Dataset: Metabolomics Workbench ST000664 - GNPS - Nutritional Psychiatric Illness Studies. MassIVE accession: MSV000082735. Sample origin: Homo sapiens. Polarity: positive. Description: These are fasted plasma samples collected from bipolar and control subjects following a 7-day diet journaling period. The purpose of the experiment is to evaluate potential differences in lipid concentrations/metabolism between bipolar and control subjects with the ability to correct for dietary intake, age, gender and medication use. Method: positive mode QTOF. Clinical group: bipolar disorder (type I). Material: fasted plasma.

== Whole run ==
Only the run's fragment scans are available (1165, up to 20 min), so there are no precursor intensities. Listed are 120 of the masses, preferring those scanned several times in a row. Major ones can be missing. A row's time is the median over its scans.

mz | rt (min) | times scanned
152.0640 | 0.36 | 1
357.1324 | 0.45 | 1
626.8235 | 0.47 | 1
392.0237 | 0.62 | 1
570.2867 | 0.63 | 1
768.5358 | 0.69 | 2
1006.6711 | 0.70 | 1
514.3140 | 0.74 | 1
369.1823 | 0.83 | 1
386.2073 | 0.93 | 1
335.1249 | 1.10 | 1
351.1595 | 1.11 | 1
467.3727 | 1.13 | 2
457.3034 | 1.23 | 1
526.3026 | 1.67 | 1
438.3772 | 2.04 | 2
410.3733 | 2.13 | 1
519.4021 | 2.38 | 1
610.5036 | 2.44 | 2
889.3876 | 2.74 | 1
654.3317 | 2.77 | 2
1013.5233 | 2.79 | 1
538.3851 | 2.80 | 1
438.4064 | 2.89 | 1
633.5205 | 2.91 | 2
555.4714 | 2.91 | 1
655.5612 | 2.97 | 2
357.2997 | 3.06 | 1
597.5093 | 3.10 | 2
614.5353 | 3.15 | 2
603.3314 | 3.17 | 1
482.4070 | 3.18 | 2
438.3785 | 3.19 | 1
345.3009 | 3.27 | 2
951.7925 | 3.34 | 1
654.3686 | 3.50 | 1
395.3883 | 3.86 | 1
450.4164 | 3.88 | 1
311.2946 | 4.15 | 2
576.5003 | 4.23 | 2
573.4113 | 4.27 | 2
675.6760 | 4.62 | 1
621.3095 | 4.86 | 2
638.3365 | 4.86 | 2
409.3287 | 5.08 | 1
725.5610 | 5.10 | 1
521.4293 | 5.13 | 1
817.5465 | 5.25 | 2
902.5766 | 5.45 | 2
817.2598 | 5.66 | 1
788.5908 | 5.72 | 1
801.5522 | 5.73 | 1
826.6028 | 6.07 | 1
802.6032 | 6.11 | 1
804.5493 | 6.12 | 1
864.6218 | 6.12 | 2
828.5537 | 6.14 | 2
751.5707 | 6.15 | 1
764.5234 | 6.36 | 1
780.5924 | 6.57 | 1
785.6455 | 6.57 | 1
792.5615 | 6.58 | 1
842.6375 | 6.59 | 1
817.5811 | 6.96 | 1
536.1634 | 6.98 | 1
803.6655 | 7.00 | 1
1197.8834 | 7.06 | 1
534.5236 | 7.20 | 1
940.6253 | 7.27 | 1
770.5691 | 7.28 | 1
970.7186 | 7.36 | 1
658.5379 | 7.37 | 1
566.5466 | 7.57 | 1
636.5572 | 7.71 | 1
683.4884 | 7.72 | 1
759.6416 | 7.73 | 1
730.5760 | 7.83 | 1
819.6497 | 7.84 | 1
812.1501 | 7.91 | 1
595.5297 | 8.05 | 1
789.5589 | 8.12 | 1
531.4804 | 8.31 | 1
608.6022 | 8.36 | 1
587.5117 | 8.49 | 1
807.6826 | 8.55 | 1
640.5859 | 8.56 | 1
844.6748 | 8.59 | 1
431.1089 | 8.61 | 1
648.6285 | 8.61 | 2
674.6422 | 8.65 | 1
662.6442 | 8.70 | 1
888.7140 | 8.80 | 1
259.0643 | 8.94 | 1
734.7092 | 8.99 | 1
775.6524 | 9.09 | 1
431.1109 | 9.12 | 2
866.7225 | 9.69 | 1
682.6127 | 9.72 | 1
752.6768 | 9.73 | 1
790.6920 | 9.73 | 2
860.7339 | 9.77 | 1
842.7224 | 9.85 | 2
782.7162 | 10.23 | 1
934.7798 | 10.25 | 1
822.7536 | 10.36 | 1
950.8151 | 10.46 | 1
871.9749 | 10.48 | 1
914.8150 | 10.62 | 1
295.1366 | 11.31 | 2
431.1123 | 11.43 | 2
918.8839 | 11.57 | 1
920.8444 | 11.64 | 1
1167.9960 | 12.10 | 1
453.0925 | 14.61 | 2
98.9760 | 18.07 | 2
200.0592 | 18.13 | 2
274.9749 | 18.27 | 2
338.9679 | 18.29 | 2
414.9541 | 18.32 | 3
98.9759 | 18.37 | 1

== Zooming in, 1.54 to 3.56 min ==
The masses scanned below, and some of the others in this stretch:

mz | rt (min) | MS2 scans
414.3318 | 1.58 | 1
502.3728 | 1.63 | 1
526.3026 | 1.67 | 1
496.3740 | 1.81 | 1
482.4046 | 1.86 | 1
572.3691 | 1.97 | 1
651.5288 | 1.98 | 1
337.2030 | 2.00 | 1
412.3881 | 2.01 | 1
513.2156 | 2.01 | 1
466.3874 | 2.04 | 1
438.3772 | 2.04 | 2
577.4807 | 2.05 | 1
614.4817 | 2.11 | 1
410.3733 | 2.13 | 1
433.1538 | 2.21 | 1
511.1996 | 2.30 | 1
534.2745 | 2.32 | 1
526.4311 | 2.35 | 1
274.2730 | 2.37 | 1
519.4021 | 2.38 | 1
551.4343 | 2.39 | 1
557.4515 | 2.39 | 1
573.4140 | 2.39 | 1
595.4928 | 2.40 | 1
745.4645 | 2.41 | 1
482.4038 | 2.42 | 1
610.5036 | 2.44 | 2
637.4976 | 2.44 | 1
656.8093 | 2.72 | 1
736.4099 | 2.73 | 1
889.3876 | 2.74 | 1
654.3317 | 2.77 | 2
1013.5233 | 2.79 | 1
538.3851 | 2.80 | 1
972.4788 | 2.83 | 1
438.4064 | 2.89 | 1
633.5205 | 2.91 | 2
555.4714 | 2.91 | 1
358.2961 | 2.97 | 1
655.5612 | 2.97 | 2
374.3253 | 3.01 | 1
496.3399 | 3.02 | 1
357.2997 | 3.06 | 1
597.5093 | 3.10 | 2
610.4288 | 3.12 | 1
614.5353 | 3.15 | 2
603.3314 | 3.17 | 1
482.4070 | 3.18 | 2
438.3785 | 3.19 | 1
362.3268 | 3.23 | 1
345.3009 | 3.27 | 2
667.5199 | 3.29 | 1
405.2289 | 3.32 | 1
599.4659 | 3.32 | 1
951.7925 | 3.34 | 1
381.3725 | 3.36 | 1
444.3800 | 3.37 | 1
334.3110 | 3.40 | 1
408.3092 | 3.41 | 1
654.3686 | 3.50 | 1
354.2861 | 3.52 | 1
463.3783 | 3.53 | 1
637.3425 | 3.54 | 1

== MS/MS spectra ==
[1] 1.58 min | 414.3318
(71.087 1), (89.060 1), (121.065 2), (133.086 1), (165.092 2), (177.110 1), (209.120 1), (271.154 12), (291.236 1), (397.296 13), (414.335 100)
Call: Ranked ion formulas (unconfirmed): C22H44N3O4+, score 0.45.

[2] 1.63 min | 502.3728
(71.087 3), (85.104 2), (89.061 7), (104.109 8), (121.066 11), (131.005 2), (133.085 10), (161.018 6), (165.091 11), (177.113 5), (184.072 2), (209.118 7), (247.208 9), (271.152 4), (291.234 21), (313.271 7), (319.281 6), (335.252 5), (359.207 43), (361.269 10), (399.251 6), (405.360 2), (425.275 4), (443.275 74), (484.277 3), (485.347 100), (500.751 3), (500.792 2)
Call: Tentative composition C27H52NO7+. Estimated probability 0.52.
Candidates for C27H48O7 [M+NH4]+, with the chance of each: CCCCCCCCCc1ccc(OCCOCCOCCOCCOCCOCCO)cc1 (0.38); none of these (0.62)
Peaks: 121.066 C8H9O+; 165.091 C10H13O2+; 209.118 C12H17O3+; 247.208 C17H27O+; 359.207 C18H31O7+; 485.347 C27H49O7+ (NH3 lost)

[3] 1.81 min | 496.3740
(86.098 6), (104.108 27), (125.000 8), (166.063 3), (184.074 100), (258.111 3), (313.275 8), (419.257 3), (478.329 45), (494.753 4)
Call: Ion C25H55NO6P+, likely [M+H]+ of C25H54NO6P; structure open. Estimated probability 0.98. Likely class: Glycerophospholipids.
Peaks: 104.108 C5H14NO+; 125.000 C2H6O4P+; 184.074 C5H15NO4P+; 313.275 C19H37O3+

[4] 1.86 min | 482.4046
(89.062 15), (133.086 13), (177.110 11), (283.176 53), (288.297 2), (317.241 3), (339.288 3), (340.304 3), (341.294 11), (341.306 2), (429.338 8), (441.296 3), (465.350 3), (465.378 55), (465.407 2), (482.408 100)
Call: Ion C25H56NO7+, likely [M+NH4]+ of C25H52O7; structure open. Estimated probability 0.82. Likely class: Organooxygen compounds. This scan alone may not settle the call.
Candidates for C25H52O7 [M+NH4]+, with the chance of each: CCCCCCCCCCCCCOCCOCCOCCOCCOCCOCCO (0.27); CC(C)CCCCCCCCCCOCCOCCOCCOCCOCCOCCO (0.12); none of these (0.61)
Peaks: 283.176 C12H27O7+; 465.378 C25H53O7+ (NH3 lost); 482.408 precursor

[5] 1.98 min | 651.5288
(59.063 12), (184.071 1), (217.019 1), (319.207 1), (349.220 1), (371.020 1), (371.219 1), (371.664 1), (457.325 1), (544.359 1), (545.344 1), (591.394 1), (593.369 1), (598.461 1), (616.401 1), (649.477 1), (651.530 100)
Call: Composition C38H71N2O6+; not identified further. Another ion of the same compound would help confirm this.

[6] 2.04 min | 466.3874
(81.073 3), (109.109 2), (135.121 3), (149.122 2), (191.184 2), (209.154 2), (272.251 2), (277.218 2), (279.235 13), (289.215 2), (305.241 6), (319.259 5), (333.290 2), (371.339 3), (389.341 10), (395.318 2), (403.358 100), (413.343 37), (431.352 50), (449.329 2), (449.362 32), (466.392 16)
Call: A weak lead: FA 28:4;O2, C28H48O4, [M+NH4]+. Estimated probability 0.58.
Peaks: 389.341 C26H45O2+ (C2H7NO2 lost); 403.358 C27H47O2+ (CH5NO2 lost); 413.343 C28H45O2+ (2 H2O + NH3 lost); 431.352 C28H47O3+ (H2O + NH3 lost); 449.362 C28H49O4+ (NH3 lost); 466.392 precursor

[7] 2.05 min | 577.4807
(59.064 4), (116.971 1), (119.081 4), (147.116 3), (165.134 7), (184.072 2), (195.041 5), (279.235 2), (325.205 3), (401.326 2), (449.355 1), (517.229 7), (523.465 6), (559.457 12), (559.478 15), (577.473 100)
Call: Low-mass fragments fit 147.116 C11H15+, 119.081 C4H11N2O2+.

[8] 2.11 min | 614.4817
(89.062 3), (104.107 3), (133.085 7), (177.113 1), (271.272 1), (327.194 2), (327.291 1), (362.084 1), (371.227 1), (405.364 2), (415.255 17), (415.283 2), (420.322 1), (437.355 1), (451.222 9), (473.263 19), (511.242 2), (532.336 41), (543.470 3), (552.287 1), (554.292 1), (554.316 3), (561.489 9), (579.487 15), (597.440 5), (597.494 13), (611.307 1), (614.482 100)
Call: Composition C31H68NO10+; not identified further. This scan alone may not settle the call.

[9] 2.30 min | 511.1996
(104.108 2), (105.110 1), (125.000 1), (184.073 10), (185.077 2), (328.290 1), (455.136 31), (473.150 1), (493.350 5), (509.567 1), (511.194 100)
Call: Mass differences fit C4H8 to 455.136. Low-mass fragments fit 104.108 C5H14NO+.

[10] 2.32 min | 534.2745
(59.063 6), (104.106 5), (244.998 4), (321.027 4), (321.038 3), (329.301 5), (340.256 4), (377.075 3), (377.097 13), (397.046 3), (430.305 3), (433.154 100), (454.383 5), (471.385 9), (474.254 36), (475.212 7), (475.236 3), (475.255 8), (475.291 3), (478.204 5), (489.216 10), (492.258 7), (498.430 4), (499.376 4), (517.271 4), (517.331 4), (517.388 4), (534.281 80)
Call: Mass differences fit C2H4O2 to 474.254. Low-mass fragments fit 104.106 C5H14NO+.

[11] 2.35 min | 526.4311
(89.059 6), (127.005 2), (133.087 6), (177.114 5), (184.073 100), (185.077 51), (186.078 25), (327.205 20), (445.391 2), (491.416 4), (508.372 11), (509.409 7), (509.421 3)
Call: Low-mass fragments fit 133.087 C6H13O3+, 89.059 C4H9O2+.

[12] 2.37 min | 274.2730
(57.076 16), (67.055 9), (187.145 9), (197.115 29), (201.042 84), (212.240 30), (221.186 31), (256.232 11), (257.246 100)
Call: Mass differences fit NH3 to 257.246. Low-mass fragments fit 67.055 C5H7+.

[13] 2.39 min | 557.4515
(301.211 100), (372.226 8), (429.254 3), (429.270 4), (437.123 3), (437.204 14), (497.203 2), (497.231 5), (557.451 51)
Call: Ranked ion formulas (unconfirmed): C31H61N2O6+, score 0.12.

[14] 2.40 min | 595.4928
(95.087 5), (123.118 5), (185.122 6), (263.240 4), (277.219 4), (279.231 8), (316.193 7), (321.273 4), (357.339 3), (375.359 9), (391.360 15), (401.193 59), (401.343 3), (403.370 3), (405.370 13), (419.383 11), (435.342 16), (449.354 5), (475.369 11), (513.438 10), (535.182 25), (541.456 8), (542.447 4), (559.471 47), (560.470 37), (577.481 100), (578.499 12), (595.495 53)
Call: Tentative composition C36H67O6+. This scan alone may not settle the call.

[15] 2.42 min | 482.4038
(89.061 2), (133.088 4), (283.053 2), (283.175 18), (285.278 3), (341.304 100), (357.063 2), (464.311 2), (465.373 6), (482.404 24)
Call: Tentative composition C25H56NO7+. This scan alone may not settle the call. Some main peaks are unassigned, so the spectrum may be mixed.

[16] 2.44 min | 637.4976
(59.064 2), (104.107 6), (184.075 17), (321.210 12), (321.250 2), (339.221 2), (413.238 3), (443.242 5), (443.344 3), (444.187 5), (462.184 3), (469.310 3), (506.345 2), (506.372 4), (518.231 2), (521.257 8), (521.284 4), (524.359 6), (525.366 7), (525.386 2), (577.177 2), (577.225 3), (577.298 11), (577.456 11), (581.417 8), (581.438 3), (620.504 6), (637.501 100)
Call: Mass differences fit C4H8 to 581.438. Low-mass fragments fit 104.107 C5H14NO+. Possible markers: 104.107 (choline).

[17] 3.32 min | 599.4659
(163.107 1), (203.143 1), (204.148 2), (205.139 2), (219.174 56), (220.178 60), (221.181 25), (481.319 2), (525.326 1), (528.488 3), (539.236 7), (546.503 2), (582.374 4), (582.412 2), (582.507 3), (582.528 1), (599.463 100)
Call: Tentative composition C36H64NaO5+. Another ion of the same compound would help confirm this.

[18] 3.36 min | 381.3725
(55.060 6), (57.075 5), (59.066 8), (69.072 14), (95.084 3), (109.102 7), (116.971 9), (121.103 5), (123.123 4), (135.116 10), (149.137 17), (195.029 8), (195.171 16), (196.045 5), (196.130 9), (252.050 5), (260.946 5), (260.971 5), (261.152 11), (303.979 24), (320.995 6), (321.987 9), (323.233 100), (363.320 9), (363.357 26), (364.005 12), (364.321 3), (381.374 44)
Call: Tentative composition C25H49O2+. This scan alone may not settle the call.

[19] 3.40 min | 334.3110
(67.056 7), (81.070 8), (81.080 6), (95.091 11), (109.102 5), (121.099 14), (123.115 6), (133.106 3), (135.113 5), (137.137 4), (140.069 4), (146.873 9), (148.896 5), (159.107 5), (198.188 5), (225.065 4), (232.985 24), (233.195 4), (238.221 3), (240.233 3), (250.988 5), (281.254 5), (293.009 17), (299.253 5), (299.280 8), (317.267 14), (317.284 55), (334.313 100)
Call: Composition C22H40NO+; not identified further.

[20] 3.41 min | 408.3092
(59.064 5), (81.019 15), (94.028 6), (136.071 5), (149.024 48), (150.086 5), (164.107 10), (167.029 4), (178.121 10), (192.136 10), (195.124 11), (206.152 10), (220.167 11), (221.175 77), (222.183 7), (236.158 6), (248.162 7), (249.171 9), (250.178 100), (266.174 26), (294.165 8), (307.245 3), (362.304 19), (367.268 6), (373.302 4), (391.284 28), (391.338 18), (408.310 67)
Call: Composition C24H42NO4+; not identified further. Estimated probability 0.95. Likely class: Benzene and substituted derivatives. This scan alone may not settle the call.
Peaks: 149.024 C8H5O3+; 164.107 C10H14NO+; 221.175 C11H25O4+; 266.174 C15H24NO3+; 362.304 C23H40NO2+ (CH2O2 lost); 391.284 C24H39O4+ (NH3 lost); 408.310 precursor

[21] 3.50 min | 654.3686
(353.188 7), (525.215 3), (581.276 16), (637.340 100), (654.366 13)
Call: Mass differences fit NH3 to 637.340.

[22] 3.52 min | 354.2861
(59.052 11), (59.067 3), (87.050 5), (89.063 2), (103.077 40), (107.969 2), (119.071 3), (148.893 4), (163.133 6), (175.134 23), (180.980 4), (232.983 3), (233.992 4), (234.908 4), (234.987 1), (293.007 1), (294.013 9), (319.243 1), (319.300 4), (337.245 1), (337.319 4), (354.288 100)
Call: Tentative composition C17H40NO6+. This scan alone may not settle the call.

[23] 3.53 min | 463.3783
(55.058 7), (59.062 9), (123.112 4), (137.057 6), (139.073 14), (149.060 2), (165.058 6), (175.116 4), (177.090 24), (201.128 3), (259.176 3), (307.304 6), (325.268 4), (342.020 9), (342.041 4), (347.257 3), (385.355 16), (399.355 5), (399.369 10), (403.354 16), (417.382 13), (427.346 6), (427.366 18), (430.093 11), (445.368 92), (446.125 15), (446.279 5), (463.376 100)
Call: Tentative composition C29H51O4+.

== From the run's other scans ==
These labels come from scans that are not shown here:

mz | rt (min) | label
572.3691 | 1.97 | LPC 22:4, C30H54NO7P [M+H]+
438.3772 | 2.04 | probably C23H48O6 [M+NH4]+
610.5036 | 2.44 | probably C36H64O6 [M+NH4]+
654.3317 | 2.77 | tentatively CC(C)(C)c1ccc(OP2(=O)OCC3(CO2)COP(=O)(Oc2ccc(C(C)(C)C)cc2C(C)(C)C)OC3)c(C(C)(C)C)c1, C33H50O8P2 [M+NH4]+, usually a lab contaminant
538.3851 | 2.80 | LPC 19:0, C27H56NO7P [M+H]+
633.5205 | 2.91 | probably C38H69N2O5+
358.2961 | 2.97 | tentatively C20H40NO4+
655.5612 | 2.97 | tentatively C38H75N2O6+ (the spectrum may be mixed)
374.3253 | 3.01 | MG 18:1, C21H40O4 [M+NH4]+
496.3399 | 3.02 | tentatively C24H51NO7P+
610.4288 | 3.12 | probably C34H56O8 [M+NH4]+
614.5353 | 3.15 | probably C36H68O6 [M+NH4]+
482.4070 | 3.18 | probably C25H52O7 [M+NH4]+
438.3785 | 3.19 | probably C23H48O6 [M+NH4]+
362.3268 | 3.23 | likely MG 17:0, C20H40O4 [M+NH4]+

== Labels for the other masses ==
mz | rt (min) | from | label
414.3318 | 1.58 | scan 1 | not assigned
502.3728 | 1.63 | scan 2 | tentatively C27H52NO7+
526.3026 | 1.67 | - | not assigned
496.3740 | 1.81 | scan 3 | probably C25H54NO6P [M+H]+
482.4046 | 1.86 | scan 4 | probably C25H52O7 [M+NH4]+
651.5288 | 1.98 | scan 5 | probably C38H71N2O6+
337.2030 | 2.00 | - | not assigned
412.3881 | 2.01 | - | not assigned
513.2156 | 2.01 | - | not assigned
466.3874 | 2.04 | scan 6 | tentatively FA 28:4;O2, C28H48O4 [M+NH4]+
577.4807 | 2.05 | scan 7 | not assigned
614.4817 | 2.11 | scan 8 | probably C31H68NO10+
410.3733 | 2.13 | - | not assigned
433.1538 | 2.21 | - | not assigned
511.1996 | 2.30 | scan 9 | not assigned
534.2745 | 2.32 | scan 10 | not assigned
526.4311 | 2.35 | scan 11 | not assigned
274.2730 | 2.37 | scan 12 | not assigned
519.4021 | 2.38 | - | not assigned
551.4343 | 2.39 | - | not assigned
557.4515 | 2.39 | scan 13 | not assigned
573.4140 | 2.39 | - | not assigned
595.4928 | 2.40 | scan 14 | tentatively C36H67O6+
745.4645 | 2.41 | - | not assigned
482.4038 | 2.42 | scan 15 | tentatively C25H56NO7+ (the spectrum may be mixed)
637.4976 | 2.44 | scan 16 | not assigned
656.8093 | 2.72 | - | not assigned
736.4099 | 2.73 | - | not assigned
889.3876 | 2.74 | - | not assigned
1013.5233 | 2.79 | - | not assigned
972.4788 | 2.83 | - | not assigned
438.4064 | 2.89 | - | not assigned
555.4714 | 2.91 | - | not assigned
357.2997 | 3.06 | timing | probably [M+H]+ of the molecule that gives 374.3253 (MG 18:1)
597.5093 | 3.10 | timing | probably [M+H]+ of the molecule that gives 614.5353 (C36H68O6)
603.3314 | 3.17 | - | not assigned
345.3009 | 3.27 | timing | probably [M+H]+ of the molecule that gives 362.3268 (likely MG 17:0)
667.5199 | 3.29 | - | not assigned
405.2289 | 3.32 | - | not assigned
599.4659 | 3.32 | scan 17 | tentatively C36H64NaO5+
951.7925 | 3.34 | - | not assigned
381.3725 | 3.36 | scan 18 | tentatively C25H49O2+
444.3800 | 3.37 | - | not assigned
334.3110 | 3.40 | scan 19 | probably C22H40NO+
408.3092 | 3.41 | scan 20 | probably C24H42NO4+
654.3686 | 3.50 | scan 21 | not assigned
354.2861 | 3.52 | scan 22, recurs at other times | tentatively C17H40NO6+ (perhaps background, or a peak's tail)
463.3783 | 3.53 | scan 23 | tentatively C29H51O4+
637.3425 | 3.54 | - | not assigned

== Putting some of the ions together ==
- At 3.01 min, 2 masses probably come from one molecule, MG 18:1 (C21H40O4): 374.3253 [M+NH4]+ and 357.2997 [M+H]+.
- At 3.15 min, 2 masses probably come from one molecule, C36H68O6: 614.5353 [M+NH4]+ and 597.5093 [M+H]+.
- At 3.23 min, 2 masses probably come from one molecule, likely MG 17:0 (C20H40O4): 362.3268 [M+NH4]+ and 345.3009 [M+H]+.